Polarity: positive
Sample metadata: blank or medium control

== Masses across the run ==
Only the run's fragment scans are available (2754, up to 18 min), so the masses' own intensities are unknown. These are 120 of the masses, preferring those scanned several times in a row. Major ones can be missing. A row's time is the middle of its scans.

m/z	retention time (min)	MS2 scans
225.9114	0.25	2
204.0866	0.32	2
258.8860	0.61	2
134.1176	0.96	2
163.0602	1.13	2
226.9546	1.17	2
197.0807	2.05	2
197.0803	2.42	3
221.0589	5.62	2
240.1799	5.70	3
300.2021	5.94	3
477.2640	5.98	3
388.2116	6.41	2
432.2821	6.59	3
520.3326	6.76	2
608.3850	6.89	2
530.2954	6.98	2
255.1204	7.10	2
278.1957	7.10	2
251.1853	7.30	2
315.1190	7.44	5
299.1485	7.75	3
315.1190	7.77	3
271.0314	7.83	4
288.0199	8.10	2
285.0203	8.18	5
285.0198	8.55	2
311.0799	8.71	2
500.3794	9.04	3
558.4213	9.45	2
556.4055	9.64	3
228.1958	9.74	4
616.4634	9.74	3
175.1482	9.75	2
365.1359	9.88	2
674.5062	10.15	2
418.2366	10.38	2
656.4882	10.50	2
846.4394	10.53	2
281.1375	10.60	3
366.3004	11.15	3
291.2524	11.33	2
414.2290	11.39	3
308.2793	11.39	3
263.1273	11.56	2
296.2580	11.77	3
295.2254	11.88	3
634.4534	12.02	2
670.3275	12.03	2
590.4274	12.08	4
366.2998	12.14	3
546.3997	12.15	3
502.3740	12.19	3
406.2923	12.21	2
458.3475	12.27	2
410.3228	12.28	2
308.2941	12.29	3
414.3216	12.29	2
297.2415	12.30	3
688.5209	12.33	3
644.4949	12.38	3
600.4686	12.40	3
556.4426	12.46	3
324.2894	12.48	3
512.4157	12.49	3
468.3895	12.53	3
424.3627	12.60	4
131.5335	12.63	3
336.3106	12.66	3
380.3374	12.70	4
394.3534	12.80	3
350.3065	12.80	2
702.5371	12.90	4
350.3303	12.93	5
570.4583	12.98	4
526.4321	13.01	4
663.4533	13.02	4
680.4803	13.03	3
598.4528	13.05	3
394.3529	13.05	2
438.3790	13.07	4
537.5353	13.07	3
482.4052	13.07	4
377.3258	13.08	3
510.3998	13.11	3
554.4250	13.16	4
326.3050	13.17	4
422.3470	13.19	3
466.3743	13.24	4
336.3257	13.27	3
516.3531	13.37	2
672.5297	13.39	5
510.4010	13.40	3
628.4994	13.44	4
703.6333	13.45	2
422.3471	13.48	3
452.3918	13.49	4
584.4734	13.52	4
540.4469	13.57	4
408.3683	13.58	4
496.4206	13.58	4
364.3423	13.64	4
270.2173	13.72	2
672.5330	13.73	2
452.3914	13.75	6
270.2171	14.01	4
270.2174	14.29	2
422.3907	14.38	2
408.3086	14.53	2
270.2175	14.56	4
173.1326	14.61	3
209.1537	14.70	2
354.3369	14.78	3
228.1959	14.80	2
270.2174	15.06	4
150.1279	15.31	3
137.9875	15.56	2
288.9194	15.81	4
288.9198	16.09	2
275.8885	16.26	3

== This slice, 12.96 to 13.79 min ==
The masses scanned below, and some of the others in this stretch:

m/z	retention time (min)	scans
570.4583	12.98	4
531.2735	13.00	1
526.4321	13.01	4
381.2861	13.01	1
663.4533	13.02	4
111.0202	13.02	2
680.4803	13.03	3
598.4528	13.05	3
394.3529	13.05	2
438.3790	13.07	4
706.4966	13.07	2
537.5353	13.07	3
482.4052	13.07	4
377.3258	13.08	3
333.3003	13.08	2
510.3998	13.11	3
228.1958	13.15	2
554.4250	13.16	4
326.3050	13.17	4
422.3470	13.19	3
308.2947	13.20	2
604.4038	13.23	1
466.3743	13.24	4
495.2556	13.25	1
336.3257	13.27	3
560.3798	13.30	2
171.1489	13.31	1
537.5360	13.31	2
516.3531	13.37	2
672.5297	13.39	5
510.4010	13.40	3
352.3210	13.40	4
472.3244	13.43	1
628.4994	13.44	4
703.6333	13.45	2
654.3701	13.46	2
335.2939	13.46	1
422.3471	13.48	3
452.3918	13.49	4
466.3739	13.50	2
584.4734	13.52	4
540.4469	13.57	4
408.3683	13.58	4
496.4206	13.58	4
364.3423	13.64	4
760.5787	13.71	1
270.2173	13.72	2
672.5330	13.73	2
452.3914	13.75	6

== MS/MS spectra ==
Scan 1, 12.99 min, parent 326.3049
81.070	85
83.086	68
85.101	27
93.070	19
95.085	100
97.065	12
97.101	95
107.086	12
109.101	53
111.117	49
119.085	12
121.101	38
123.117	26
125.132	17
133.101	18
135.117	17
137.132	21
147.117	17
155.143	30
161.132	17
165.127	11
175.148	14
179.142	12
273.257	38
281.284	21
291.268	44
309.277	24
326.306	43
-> Ion formula C20H40NO2+; adduct and structure open. Estimated probability 0.99.
Assigned peaks:
  m/z 81.070 C6H9+
  m/z 83.086 C6H11+
  m/z 85.101 C6H13+
  m/z 93.070 C7H9+
  m/z 95.085 C7H11+
  m/z 97.065 C6H9O+
  m/z 97.101 C7H13+
  m/z 107.086 C8H11+
  m/z 109.101 C8H13+
  m/z 111.117 C8H15+
  m/z 119.085 C9H11+
  m/z 121.101 C9H13+
  m/z 123.117 C9H15+
  m/z 125.132 C9H17+
  m/z 133.101 C10H13+
  m/z 135.117 C10H15+
  m/z 137.132 C10H17+ (C10H23NO2 lost)
  m/z 147.117 C11H15+
  m/z 155.143 C10H19O+ (C10H21NO lost)
  m/z 161.132 C12H17+
  m/z 165.127 C11H17O+
  m/z 175.148 C13H19+
  m/z 179.142 C12H19O+
  m/z 273.257 C20H33+ (2 H2O + NH3 lost)
  m/z 281.284 C19H37O+ (CH3NO lost)
  m/z 291.268 C20H35O+ (H2O + NH3 lost)
  m/z 309.277 C20H37O2+ (NH3 lost)
  m/z 326.306 C20H40NO2+ (precursor)

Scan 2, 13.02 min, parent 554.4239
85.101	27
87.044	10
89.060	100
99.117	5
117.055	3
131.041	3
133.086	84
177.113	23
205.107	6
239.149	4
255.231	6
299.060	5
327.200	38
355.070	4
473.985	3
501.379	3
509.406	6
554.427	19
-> Ion C28H60NO9+, likely [M+NH4]+ of C28H56O9; structure open. Estimated probability 0.94. Likely class: Carboxylic acids and derivatives.
Assigned peaks:
  m/z 85.101 C6H13+
  m/z 87.044 C4H7O2+
  m/z 89.060 C4H9O2+
  m/z 99.117 C7H15+
  m/z 133.086 C6H13O3+
  m/z 177.113 C8H17O4+
  m/z 205.107 C9H17O5+
  m/z 255.231 C16H31O2+
  m/z 327.200 C14H31O8+
  m/z 509.406 C27H57O8+ (CH3NO lost)
  m/z 554.427 C28H60NO9+ (precursor)
Possible structures for C28H56O9 [M+NH4]+ (probability):
  CCCCCCCCCCCCCOCCOCCOCCOCCOCCOCCOCCOC=O (in silico): 14%
  something else: 86%

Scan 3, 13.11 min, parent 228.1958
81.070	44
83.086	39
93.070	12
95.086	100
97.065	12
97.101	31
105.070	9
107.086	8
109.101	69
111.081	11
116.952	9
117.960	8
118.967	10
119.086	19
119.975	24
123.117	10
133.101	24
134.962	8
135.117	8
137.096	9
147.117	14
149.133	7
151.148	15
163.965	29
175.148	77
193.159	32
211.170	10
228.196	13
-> Ion formula C13H26NO2+; adduct and structure open. Estimated probability 1.00. Likely class: Fatty Acyls.
Assigned peaks:
  m/z 81.070 C6H9+ (C7H17NO2 lost)
  m/z 83.086 C6H11+ (C7H15NO2 lost)
  m/z 93.070 C7H9+
  m/z 95.086 C7H11+ (C6H15NO2 lost)
  m/z 97.065 C6H9O+ (C7H17NO lost)
  m/z 97.101 C7H13+ (C6H13NO2 lost)
  m/z 105.070 C8H9+
  m/z 107.086 C8H11+
  m/z 109.101 C8H13+ (C5H13NO2 lost)
  m/z 111.081 C7H11O+ (C6H15NO lost)
  m/z 119.086 C9H11+
  m/z 123.117 C9H15+ (C4H11NO2 lost)
  m/z 133.101 C10H13+
  m/z 135.117 C10H15+
  m/z 147.117 C11H15+
  m/z 149.133 C11H17+
  m/z 151.148 C11H19+ (C2H7NO2 lost)
  m/z 175.148 C13H19+ (2 H2O + NH3 lost)
  m/z 193.159 C13H21O+ (H2O + NH3 lost)
  m/z 211.170 C13H23O2+ (NH3 lost)
  m/z 228.196 C13H26NO2+ (precursor)

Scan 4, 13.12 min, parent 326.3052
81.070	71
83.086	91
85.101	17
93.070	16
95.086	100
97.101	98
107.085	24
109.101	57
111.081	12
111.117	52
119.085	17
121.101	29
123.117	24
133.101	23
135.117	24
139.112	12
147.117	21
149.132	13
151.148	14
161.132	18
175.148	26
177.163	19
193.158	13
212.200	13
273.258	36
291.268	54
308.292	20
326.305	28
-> Ion formula C20H40NO2+; adduct and structure open. Estimated probability 0.99.
Assigned peaks:
  m/z 81.070 C6H9+
  m/z 83.086 C6H11+
  m/z 85.101 C6H13+
  m/z 93.070 C7H9+
  m/z 95.086 C7H11+
  m/z 97.101 C7H13+
  m/z 107.085 C8H11+
  m/z 109.101 C8H13+
  m/z 111.081 C7H11O+
  m/z 111.117 C8H15+
  m/z 119.085 C9H11+
  m/z 121.101 C9H13+
  m/z 123.117 C9H15+
  m/z 133.101 C10H13+
  m/z 135.117 C10H15+
  m/z 139.112 C9H15O+ (C11H25NO lost)
  m/z 147.117 C11H15+
  m/z 149.132 C11H17+
  m/z 151.148 C11H19+ (C9H21NO2 lost)
  m/z 161.132 C12H17+
  m/z 175.148 C13H19+
  m/z 177.163 C13H21+
  m/z 212.200 C13H26NO+ (C7H14O lost)
  m/z 273.258 C20H33+ (2 H2O + NH3 lost)
  m/z 291.268 C20H35O+ (H2O + NH3 lost)
  m/z 326.305 C20H40NO2+ (precursor)

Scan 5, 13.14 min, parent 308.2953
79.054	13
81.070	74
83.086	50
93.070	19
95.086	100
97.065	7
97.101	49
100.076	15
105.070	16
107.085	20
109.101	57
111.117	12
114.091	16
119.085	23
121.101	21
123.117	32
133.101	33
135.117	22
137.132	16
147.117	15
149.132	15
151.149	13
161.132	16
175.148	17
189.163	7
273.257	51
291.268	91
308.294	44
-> Ion formula C20H38NO+; adduct and structure open. Estimated probability 1.00.
Assigned peaks:
  m/z 79.054 C6H7+
  m/z 81.070 C6H9+
  m/z 83.086 C6H11+
  m/z 93.070 C7H9+
  m/z 95.086 C7H11+
  m/z 97.065 C6H9O+
  m/z 97.101 C7H13+
  m/z 100.076 C5H10NO+
  m/z 105.070 C8H9+
  m/z 107.085 C8H11+
  m/z 109.101 C8H13+ (C12H25NO lost)
  m/z 111.117 C8H15+ (C12H23NO lost)
  m/z 114.091 C6H12NO+ (C14H26 lost)
  m/z 119.085 C9H11+
  m/z 121.101 C9H13+ (C11H25NO lost)
  m/z 123.117 C9H15+ (C11H23NO lost)
  m/z 133.101 C10H13+
  m/z 135.117 C10H15+ (C10H23NO lost)
  m/z 137.132 C10H17+ (C10H21NO lost)
  m/z 147.117 C11H15+
  m/z 149.132 C11H17+ (C9H21NO lost)
  m/z 151.149 C11H19+ (C9H19NO lost)
  m/z 161.132 C12H17+
  m/z 273.257 C20H33+ (H2O + NH3 lost)
  m/z 291.268 C20H35O+ (NH3 lost)
  m/z 308.294 C20H38NO+ (precursor)

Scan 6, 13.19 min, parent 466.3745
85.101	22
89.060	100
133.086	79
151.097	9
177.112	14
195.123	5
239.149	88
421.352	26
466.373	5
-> Ion C24H52NO7+, likely [M+NH4]+ of C24H48O7; structure open. Estimated probability 0.96. Likely class: Carboxylic acids and derivatives.
Assigned peaks:
  m/z 85.101 C6H13+
  m/z 151.097 C6H15O4+
  m/z 195.123 C8H19O5+
  m/z 239.149 C10H23O6+
  m/z 421.352 C23H49O6+ (CH3NO lost)
  m/z 466.373 C24H52NO7+ (precursor)

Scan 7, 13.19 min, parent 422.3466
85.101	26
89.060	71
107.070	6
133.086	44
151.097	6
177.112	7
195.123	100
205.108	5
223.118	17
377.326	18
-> Ion C22H48NO6+, likely [M+NH4]+ of C22H44O6; structure open. Estimated probability 0.94. Likely class: Carboxylic acids and derivatives.
Assigned peaks:
  m/z 85.101 C6H13+
  m/z 107.070 C4H11O3+
  m/z 151.097 C6H15O4+
  m/z 195.123 C8H19O5+
  m/z 205.108 C9H17O5+
  m/z 223.118 C9H19O6+ (C13H29N lost)
  m/z 377.326 C21H45O5+ (CH3NO lost)
Possible structures for C22H44O6 [M+NH4]+ (probability):
  CCCCCCCCCCCCCOCCOCCOCCOCCOC=O (in silico): 12%
  something else: 88%

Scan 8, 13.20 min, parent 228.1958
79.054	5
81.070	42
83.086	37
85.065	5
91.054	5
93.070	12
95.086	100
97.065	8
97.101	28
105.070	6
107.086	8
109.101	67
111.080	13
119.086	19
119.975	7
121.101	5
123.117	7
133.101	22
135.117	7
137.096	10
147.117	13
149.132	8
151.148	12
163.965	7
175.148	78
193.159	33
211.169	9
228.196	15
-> Ion formula C13H26NO2+; adduct and structure open. Estimated probability 1.00. Likely class: Fatty Acyls.
Assigned peaks:
  m/z 79.054 C6H7+
  m/z 81.070 C6H9+ (C7H17NO2 lost)
  m/z 83.086 C6H11+ (C7H15NO2 lost)
  m/z 85.065 C5H9O+ (C8H17NO lost)
  m/z 91.054 C7H7+
  m/z 93.070 C7H9+
  m/z 95.086 C7H11+ (C6H15NO2 lost)
  m/z 97.065 C6H9O+ (C7H17NO lost)
  m/z 97.101 C7H13+ (C6H13NO2 lost)
  m/z 105.070 C8H9+
  m/z 107.086 C8H11+
  m/z 109.101 C8H13+ (C5H13NO2 lost)
  m/z 111.080 C7H11O+ (C6H15NO lost)
  m/z 119.086 C9H11+
  m/z 121.101 C9H13+
  m/z 123.117 C9H15+ (C4H11NO2 lost)
  m/z 133.101 C10H13+
  m/z 135.117 C10H15+
  m/z 147.117 C11H15+
  m/z 149.132 C11H17+
  m/z 151.148 C11H19+ (C2H7NO2 lost)
  m/z 175.148 C13H19+ (2 H2O + NH3 lost)
  m/z 193.159 C13H21O+ (H2O + NH3 lost)
  m/z 211.169 C13H23O2+ (NH3 lost)
  m/z 228.196 C13H26NO2+ (precursor)

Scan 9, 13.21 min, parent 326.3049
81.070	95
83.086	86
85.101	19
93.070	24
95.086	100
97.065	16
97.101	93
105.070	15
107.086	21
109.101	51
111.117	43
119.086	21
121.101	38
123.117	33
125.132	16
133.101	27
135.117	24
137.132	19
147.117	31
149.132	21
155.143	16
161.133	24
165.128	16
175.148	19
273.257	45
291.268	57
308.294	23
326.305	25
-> Ion formula C20H40NO2+; adduct and structure open. Estimated probability 0.99.
Assigned peaks:
  m/z 81.070 C6H9+
  m/z 83.086 C6H11+
  m/z 85.101 C6H13+
  m/z 93.070 C7H9+
  m/z 95.086 C7H11+
  m/z 97.065 C6H9O+
  m/z 97.101 C7H13+
  m/z 105.070 C8H9+
  m/z 107.086 C8H11+
  m/z 109.101 C8H13+
  m/z 111.117 C8H15+
  m/z 119.086 C9H11+
  m/z 121.101 C9H13+
  m/z 123.117 C9H15+
  m/z 125.132 C9H17+
  m/z 133.101 C10H13+
  m/z 135.117 C10H15+
  m/z 137.132 C10H17+ (C10H23NO2 lost)
  m/z 147.117 C11H15+
  m/z 149.132 C11H17+
  m/z 155.143 C10H19O+ (C10H21NO lost)
  m/z 161.133 C12H17+
  m/z 165.128 C11H17O+
  m/z 175.148 C13H19+
  m/z 273.257 C20H33+ (2 H2O + NH3 lost)
  m/z 291.268 C20H35O+ (H2O + NH3 lost)
  m/z 308.294 C20H38NO+ (H2O lost)
  m/z 326.305 C20H40NO2+ (precursor)

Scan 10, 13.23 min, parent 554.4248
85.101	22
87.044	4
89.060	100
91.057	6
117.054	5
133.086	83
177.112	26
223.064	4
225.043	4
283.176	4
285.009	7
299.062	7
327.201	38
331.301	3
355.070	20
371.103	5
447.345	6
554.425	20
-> Ion C28H60NO9+, likely [M+NH4]+ of C28H56O9; structure open. Estimated probability 0.93. Likely class: Carboxylic acids and derivatives.
Assigned peaks:
  m/z 85.101 C6H13+
  m/z 87.044 C4H7O2+
  m/z 89.060 C4H9O2+
  m/z 117.054 C5H9O3+
  m/z 133.086 C6H13O3+
  m/z 177.112 C8H17O4+
  m/z 327.201 C14H31O8+
  m/z 554.425 C28H60NO9+ (precursor)
Possible structures for C28H56O9 [M+NH4]+ (probability):
  CCCCCCCCCCCCCOCCOCCOCCOCCOCCOCCOCCOC=O (in silico): 14%
  something else: 86%

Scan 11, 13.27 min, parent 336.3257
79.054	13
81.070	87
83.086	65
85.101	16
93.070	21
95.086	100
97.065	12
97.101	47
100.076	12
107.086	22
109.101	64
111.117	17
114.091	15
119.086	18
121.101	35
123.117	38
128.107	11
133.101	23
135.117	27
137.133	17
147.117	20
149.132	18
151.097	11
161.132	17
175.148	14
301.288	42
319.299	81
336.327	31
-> Ion C22H42NO+, likely [M+H]+ of C22H41NO; structure open. Estimated probability 0.95.
Assigned peaks:
  m/z 79.054 C6H7+
  m/z 81.070 C6H9+
  m/z 83.086 C6H11+
  m/z 85.101 C6H13+
  m/z 93.070 C7H9+
  m/z 95.086 C7H11+
  m/z 97.065 C6H9O+
  m/z 97.101 C7H13+
  m/z 100.076 C5H10NO+
  m/z 107.086 C8H11+
  m/z 109.101 C8H13+
  m/z 111.117 C8H15+
  m/z 114.091 C6H12NO+
  m/z 119.086 C9H11+
  m/z 121.101 C9H13+
  m/z 123.117 C9H15+
  m/z 128.107 C7H14NO+
  m/z 133.101 C10H13+
  m/z 135.117 C10H15+
  m/z 137.133 C10H17+ (C12H25NO lost)
  m/z 147.117 C11H15+
  m/z 149.132 C11H17+ (C11H25NO lost)
  m/z 161.132 C12H17+
  m/z 175.148 C13H19+
  m/z 301.288 C22H37+ (H2O + NH3 lost)
  m/z 319.299 C22H39O+ (NH3 lost)
  m/z 336.327 C22H42NO+ (precursor)

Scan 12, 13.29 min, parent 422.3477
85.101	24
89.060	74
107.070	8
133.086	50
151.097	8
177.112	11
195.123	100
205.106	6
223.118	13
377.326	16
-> Ion C22H48NO6+, likely [M+NH4]+ of C22H44O6; structure open. Estimated probability 0.94. Likely class: Carboxylic acids and derivatives.
Assigned peaks:
  m/z 85.101 C6H13+
  m/z 107.070 C4H11O3+
  m/z 151.097 C6H15O4+
  m/z 195.123 C8H19O5+
  m/z 205.106 C9H17O5+
  m/z 223.118 C9H19O6+ (C13H29N lost)
  m/z 377.326 C21H45O5+ (CH3NO lost)
Possible structures for C22H44O6 [M+NH4]+ (probability):
  CCCCCCCCCCCCCOCCOCCOCCOCCOC=O (in silico): 12%
  something else: 88%

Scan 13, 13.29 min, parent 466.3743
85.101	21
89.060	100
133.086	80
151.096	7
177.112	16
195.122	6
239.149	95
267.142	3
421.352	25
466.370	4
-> Ion C24H52NO7+, likely [M+NH4]+ of C24H48O7; structure open. Estimated probability 0.96. Likely class: Carboxylic acids and derivatives.
Assigned peaks:
  m/z 85.101 C6H13+
  m/z 151.096 C6H15O4+
  m/z 195.122 C8H19O5+
  m/z 239.149 C10H23O6+
  m/z 421.352 C23H49O6+ (CH3NO lost)
  m/z 466.370 C24H52NO7+ (precursor)

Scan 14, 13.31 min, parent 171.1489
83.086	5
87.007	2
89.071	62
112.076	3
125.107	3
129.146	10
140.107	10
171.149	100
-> Ion C9H19N2O+, likely [M+H]+ of C9H18N2O; structure open. Estimated probability 0.96.
Assigned peaks:
  m/z 83.086 C6H11+ (C3H8N2O lost)
  m/z 89.071 C3H9N2O+ (C6H10 lost)
  m/z 112.076 C6H10NO+ (C3H9N lost)
  m/z 125.107 C7H13N2+ (C2H6O lost)
  m/z 140.107 C8H14NO+ (CH5N lost)
  m/z 171.149 C9H19N2O+ (precursor)

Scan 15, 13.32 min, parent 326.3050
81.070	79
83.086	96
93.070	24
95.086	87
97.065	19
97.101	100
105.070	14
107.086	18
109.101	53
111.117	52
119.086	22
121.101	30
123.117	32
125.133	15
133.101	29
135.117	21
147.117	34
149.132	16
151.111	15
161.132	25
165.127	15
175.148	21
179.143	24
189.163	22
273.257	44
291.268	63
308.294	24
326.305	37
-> Ion formula C20H40NO2+; adduct and structure open. Estimated probability 0.99.
Assigned peaks:
  m/z 81.070 C6H9+
  m/z 83.086 C6H11+
  m/z 93.070 C7H9+
  m/z 95.086 C7H11+
  m/z 97.065 C6H9O+
  m/z 97.101 C7H13+
  m/z 105.070 C8H9+
  m/z 107.086 C8H11+
  m/z 109.101 C8H13+
  m/z 111.117 C8H15+
  m/z 119.086 C9H11+
  m/z 121.101 C9H13+
  m/z 123.117 C9H15+
  m/z 125.133 C9H17+
  m/z 133.101 C10H13+
  m/z 135.117 C10H15+
  m/z 147.117 C11H15+
  m/z 149.132 C11H17+
  m/z 151.111 C10H15O+
  m/z 161.132 C12H17+
  m/z 165.127 C11H17O+
  m/z 175.148 C13H19+
  m/z 179.143 C12H19O+
  m/z 273.257 C20H33+ (2 H2O + NH3 lost)
  m/z 291.268 C20H35O+ (H2O + NH3 lost)
  m/z 308.294 C20H38NO+ (H2O lost)
  m/z 326.305 C20H40NO2+ (precursor)

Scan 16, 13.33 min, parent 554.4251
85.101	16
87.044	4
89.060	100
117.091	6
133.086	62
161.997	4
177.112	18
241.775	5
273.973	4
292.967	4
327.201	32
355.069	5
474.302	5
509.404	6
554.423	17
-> Ion C28H60NO9+, likely [M+NH4]+ of C28H56O9; structure open. Estimated probability 0.94. Likely class: Carboxylic acids and derivatives.
Assigned peaks:
  m/z 85.101 C6H13+
  m/z 87.044 C4H7O2+
  m/z 89.060 C4H9O2+
  m/z 117.091 C6H13O2+
  m/z 133.086 C6H13O3+
  m/z 177.112 C8H17O4+
  m/z 327.201 C14H31O8+
  m/z 509.404 C27H57O8+ (CH3NO lost)
  m/z 554.423 C28H60NO9+ (precursor)
Possible structures for C28H56O9 [M+NH4]+ (probability):
  CCCCCCCCCCCCCOCCOCCOCCOCCOCCOCCOCCOC=O (in silico): 14%
  something else: 86%

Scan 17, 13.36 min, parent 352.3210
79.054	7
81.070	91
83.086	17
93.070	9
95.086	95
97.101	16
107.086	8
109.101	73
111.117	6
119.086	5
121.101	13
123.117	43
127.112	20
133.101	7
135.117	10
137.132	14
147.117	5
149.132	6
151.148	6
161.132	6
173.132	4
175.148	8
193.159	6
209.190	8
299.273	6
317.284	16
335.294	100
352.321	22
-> Ion formula C22H42NO2+; adduct and structure open. Estimated probability 1.00.
Assigned peaks:
  m/z 79.054 C6H7+
  m/z 81.070 C6H9+
  m/z 83.086 C6H11+
  m/z 93.070 C7H9+
  m/z 95.086 C7H11+
  m/z 97.101 C7H13+
  m/z 107.086 C8H11+
  m/z 109.101 C8H13+
  m/z 111.117 C8H15+
  m/z 119.086 C9H11+
  m/z 121.101 C9H13+
  m/z 123.117 C9H15+
  m/z 127.112 C8H15O+
  m/z 133.101 C10H13+
  m/z 135.117 C10H15+
  m/z 137.132 C10H17+
  m/z 147.117 C11H15+
  m/z 149.132 C11H17+
  m/z 151.148 C11H19+
  m/z 161.132 C12H17+
  m/z 173.132 C13H17+
  m/z 175.148 C13H19+
  m/z 193.159 C13H21O+ (C9H21NO lost)
  m/z 209.190 C14H25O+ (C8H17NO lost)
  m/z 299.273 C22H35+ (2 H2O + NH3 lost)
  m/z 317.284 C22H37O+ (H2O + NH3 lost)
  m/z 335.294 C22H39O2+ (NH3 lost)
  m/z 352.321 C22H42NO2+ (precursor)

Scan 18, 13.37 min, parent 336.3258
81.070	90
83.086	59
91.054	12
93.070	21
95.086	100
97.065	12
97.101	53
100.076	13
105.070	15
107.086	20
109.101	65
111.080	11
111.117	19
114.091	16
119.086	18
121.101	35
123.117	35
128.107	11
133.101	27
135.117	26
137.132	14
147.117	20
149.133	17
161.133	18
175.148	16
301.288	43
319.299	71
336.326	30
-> Ion C22H42NO+, likely [M+H]+ of C22H41NO; structure open. Estimated probability 0.95.
Assigned peaks:
  m/z 81.070 C6H9+
  m/z 83.086 C6H11+
  m/z 91.054 C7H7+
  m/z 93.070 C7H9+
  m/z 95.086 C7H11+
  m/z 97.065 C6H9O+
  m/z 97.101 C7H13+
  m/z 100.076 C5H10NO+
  m/z 105.070 C8H9+
  m/z 107.086 C8H11+
  m/z 109.101 C8H13+
  m/z 111.080 C7H11O+
  m/z 111.117 C8H15+
  m/z 114.091 C6H12NO+
  m/z 119.086 C9H11+
  m/z 121.101 C9H13+
  m/z 123.117 C9H15+
  m/z 128.107 C7H14NO+
  m/z 133.101 C10H13+
  m/z 135.117 C10H15+
  m/z 137.132 C10H17+ (C12H25NO lost)
  m/z 147.117 C11H15+
  m/z 149.133 C11H17+ (C11H25NO lost)
  m/z 161.133 C12H17+
  m/z 175.148 C13H19+
  m/z 301.288 C22H37+ (H2O + NH3 lost)
  m/z 319.299 C22H39O+ (NH3 lost)
  m/z 336.326 C22H42NO+ (precursor)

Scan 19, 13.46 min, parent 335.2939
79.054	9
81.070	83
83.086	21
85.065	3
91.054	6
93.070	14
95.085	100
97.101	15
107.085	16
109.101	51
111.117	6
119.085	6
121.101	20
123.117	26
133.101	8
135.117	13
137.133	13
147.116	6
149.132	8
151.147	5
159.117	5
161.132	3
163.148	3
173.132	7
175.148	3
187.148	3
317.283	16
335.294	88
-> Ion formula C22H39O2+; adduct and structure open. Estimated probability 1.00.
Assigned peaks:
  m/z 79.054 C6H7+
  m/z 81.070 C6H9+
  m/z 83.086 C6H11+
  m/z 91.054 C7H7+
  m/z 93.070 C7H9+
  m/z 95.085 C7H11+
  m/z 97.101 C7H13+
  m/z 107.085 C8H11+
  m/z 109.101 C8H13+
  m/z 111.117 C8H15+
  m/z 119.085 C9H11+
  m/z 121.101 C9H13+
  m/z 123.117 C9H15+
  m/z 133.101 C10H13+
  m/z 135.117 C10H15+
  m/z 137.133 C10H17+ (C12H22O2 lost)
  m/z 147.116 C11H15+ (C11H24O2 lost)
  m/z 149.132 C11H17+ (C11H22O2 lost)
  m/z 159.117 C12H15+
  m/z 173.132 C13H17+
  m/z 317.283 C22H37O+ (H2O lost)
  m/z 335.294 C22H39O2+ (precursor)

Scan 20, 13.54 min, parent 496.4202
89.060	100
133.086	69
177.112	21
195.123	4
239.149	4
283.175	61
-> Ion C26H58NO7+, likely [M+NH4]+ of C26H54O7; structure open. Estimated probability 0.92. Likely class: Organooxygen compounds.
Assigned peaks:
  m/z 195.123 C8H19O5+
  m/z 283.175 C12H27O7+

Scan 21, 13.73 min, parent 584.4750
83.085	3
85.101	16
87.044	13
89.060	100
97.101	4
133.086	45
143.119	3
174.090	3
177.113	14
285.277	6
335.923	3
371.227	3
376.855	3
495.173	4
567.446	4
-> [M+NH4]+ of C30H62O9; a weak lead is CCCCCCCCCCCCCCOCCOCCOCCOCCOCCOCCOCCOCCO or something close to it. Estimated probability 0.64. Likely class: Organooxygen compounds.
Assigned peaks:
  m/z 85.101 C6H13+
  m/z 87.044 C4H7O2+
  m/z 89.060 C4H9O2+
  m/z 133.086 C6H13O3+
  m/z 177.113 C8H17O4+
  m/z 567.446 C30H63O9+ (NH3 lost)

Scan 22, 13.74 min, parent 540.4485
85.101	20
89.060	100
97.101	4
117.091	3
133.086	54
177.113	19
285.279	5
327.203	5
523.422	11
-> [M+NH4]+ of C28H58O8; a weak lead is CCCCCCCCCCCCCCOCCOCCOCCOCCOCCOCCOCCO or something close to it. Estimated probability 0.51. Likely class: Organooxygen compounds.
Assigned peaks:
  m/z 85.101 C6H13+
  m/z 285.279 C18H37O2+
  m/z 327.203 C14H31O8+
  m/z 523.422 C28H59O8+ (NH3 lost)

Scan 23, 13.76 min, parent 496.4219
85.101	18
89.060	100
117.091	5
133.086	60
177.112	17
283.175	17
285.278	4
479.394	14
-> [M+NH4]+ of C26H54O7; a weak lead is 3,6,9,12,15,18-Hexaoxadotriacontan-1-ol, CCCCCCCCCCCCCCOCCOCCOCCOCCOCCOCCO or something close to it. Estimated probability 0.56. Likely class: Organooxygen compounds.
Assigned peaks:
  m/z 85.101 C6H13+
  m/z 117.091 C6H13O2+
  m/z 283.175 C12H27O7+
  m/z 479.394 C26H55O7+ (NH3 lost)

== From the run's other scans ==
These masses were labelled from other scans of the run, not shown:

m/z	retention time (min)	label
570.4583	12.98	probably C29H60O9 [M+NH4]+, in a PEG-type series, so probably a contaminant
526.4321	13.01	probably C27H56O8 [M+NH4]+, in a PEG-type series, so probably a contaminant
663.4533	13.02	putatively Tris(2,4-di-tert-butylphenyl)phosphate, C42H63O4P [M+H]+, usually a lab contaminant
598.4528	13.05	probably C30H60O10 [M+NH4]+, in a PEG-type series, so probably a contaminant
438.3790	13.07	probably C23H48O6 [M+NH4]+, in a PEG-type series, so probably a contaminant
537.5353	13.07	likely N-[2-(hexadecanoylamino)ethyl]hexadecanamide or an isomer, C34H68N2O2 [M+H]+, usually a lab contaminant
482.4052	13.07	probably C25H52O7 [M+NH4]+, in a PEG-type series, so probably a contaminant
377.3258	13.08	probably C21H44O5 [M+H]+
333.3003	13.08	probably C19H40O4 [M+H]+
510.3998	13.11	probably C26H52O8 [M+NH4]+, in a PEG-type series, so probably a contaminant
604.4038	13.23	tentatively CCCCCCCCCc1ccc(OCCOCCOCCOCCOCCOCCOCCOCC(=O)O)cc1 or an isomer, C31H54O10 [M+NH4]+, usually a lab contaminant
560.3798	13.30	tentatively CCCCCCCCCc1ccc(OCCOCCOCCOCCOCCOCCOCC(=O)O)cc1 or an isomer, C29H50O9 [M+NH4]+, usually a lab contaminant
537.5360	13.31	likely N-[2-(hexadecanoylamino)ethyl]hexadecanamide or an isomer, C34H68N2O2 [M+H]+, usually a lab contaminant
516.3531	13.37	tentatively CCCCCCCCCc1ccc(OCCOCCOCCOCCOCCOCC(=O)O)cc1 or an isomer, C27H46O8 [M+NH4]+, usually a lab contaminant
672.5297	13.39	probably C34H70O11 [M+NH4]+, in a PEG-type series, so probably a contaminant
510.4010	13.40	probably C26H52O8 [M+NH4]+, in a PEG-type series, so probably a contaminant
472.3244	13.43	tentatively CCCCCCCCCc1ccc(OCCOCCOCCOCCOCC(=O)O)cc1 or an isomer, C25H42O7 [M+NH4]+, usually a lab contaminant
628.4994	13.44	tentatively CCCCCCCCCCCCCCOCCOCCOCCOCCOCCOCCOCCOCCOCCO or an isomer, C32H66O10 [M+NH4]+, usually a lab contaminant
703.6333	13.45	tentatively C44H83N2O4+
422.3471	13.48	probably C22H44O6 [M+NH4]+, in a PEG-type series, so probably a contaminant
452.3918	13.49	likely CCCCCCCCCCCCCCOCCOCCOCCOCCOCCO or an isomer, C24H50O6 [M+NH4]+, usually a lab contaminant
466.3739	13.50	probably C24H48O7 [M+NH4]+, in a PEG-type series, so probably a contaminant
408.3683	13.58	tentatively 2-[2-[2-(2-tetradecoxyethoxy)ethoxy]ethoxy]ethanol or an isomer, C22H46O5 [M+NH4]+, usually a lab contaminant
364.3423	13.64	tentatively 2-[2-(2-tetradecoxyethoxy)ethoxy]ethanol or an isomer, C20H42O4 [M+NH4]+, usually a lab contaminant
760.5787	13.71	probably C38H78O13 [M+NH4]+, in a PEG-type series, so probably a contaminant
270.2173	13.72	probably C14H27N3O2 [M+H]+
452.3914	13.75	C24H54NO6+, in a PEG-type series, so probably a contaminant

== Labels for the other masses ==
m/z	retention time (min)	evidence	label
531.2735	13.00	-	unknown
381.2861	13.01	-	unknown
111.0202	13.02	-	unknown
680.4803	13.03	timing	probably [M+NH4]+ of the molecule that gives 663.4533 (putatively Tris(2,4-di-tert-butylphenyl)phosphate), usually a lab contaminant
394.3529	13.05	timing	probably [M+NH4]+ of the molecule that gives 377.3258 (C21H44O5)
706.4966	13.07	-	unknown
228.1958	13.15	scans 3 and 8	C13H26NO2+
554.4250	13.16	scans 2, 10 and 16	probably C28H56O9 [M+NH4]+, in a PEG-type series, so probably a contaminant
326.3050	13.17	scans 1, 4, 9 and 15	C20H40NO2+
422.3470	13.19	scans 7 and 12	probably C22H44O6 [M+NH4]+, in a PEG-type series, so probably a contaminant
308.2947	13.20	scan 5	C20H38NO+
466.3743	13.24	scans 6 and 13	probably C24H48O7 [M+NH4]+, in a PEG-type series, so probably a contaminant
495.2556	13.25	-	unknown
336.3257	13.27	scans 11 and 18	probably C22H41NO [M+H]+
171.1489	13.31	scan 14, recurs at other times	probably C9H18N2O [M+H]+ (perhaps background, or a peak's tail)
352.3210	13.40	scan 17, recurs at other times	C22H42NO2+ (perhaps background, or a peak's tail)
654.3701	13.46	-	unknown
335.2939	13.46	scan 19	C22H39O2+
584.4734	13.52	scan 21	tentatively CCCCCCCCCCCCCCOCCOCCOCCOCCOCCOCCOCCOCCO or an isomer, C30H62O9 [M+NH4]+, usually a lab contaminant
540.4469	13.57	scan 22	tentatively CCCCCCCCCCCCCCOCCOCCOCCOCCOCCOCCOCCO or an isomer, C28H58O8 [M+NH4]+, usually a lab contaminant
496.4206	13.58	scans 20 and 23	tentatively 3,6,9,12,15,18-Hexaoxadotriacontan-1-ol or an isomer, C26H54O7 [M+NH4]+, usually a lab contaminant
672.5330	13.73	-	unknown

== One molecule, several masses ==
- At 13.02 min, 2 masses probably come from one molecule, putatively Tris(2,4-di-tert-butylphenyl)phosphate (C42H63O4P), usually a lab contaminant: 663.4533 [M+H]+ and 680.4803 [M+NH4]+.
- At 13.08 min, 2 masses probably come from one molecule, C21H44O5: 377.3258 [M+H]+ and 394.3529 [M+NH4]+.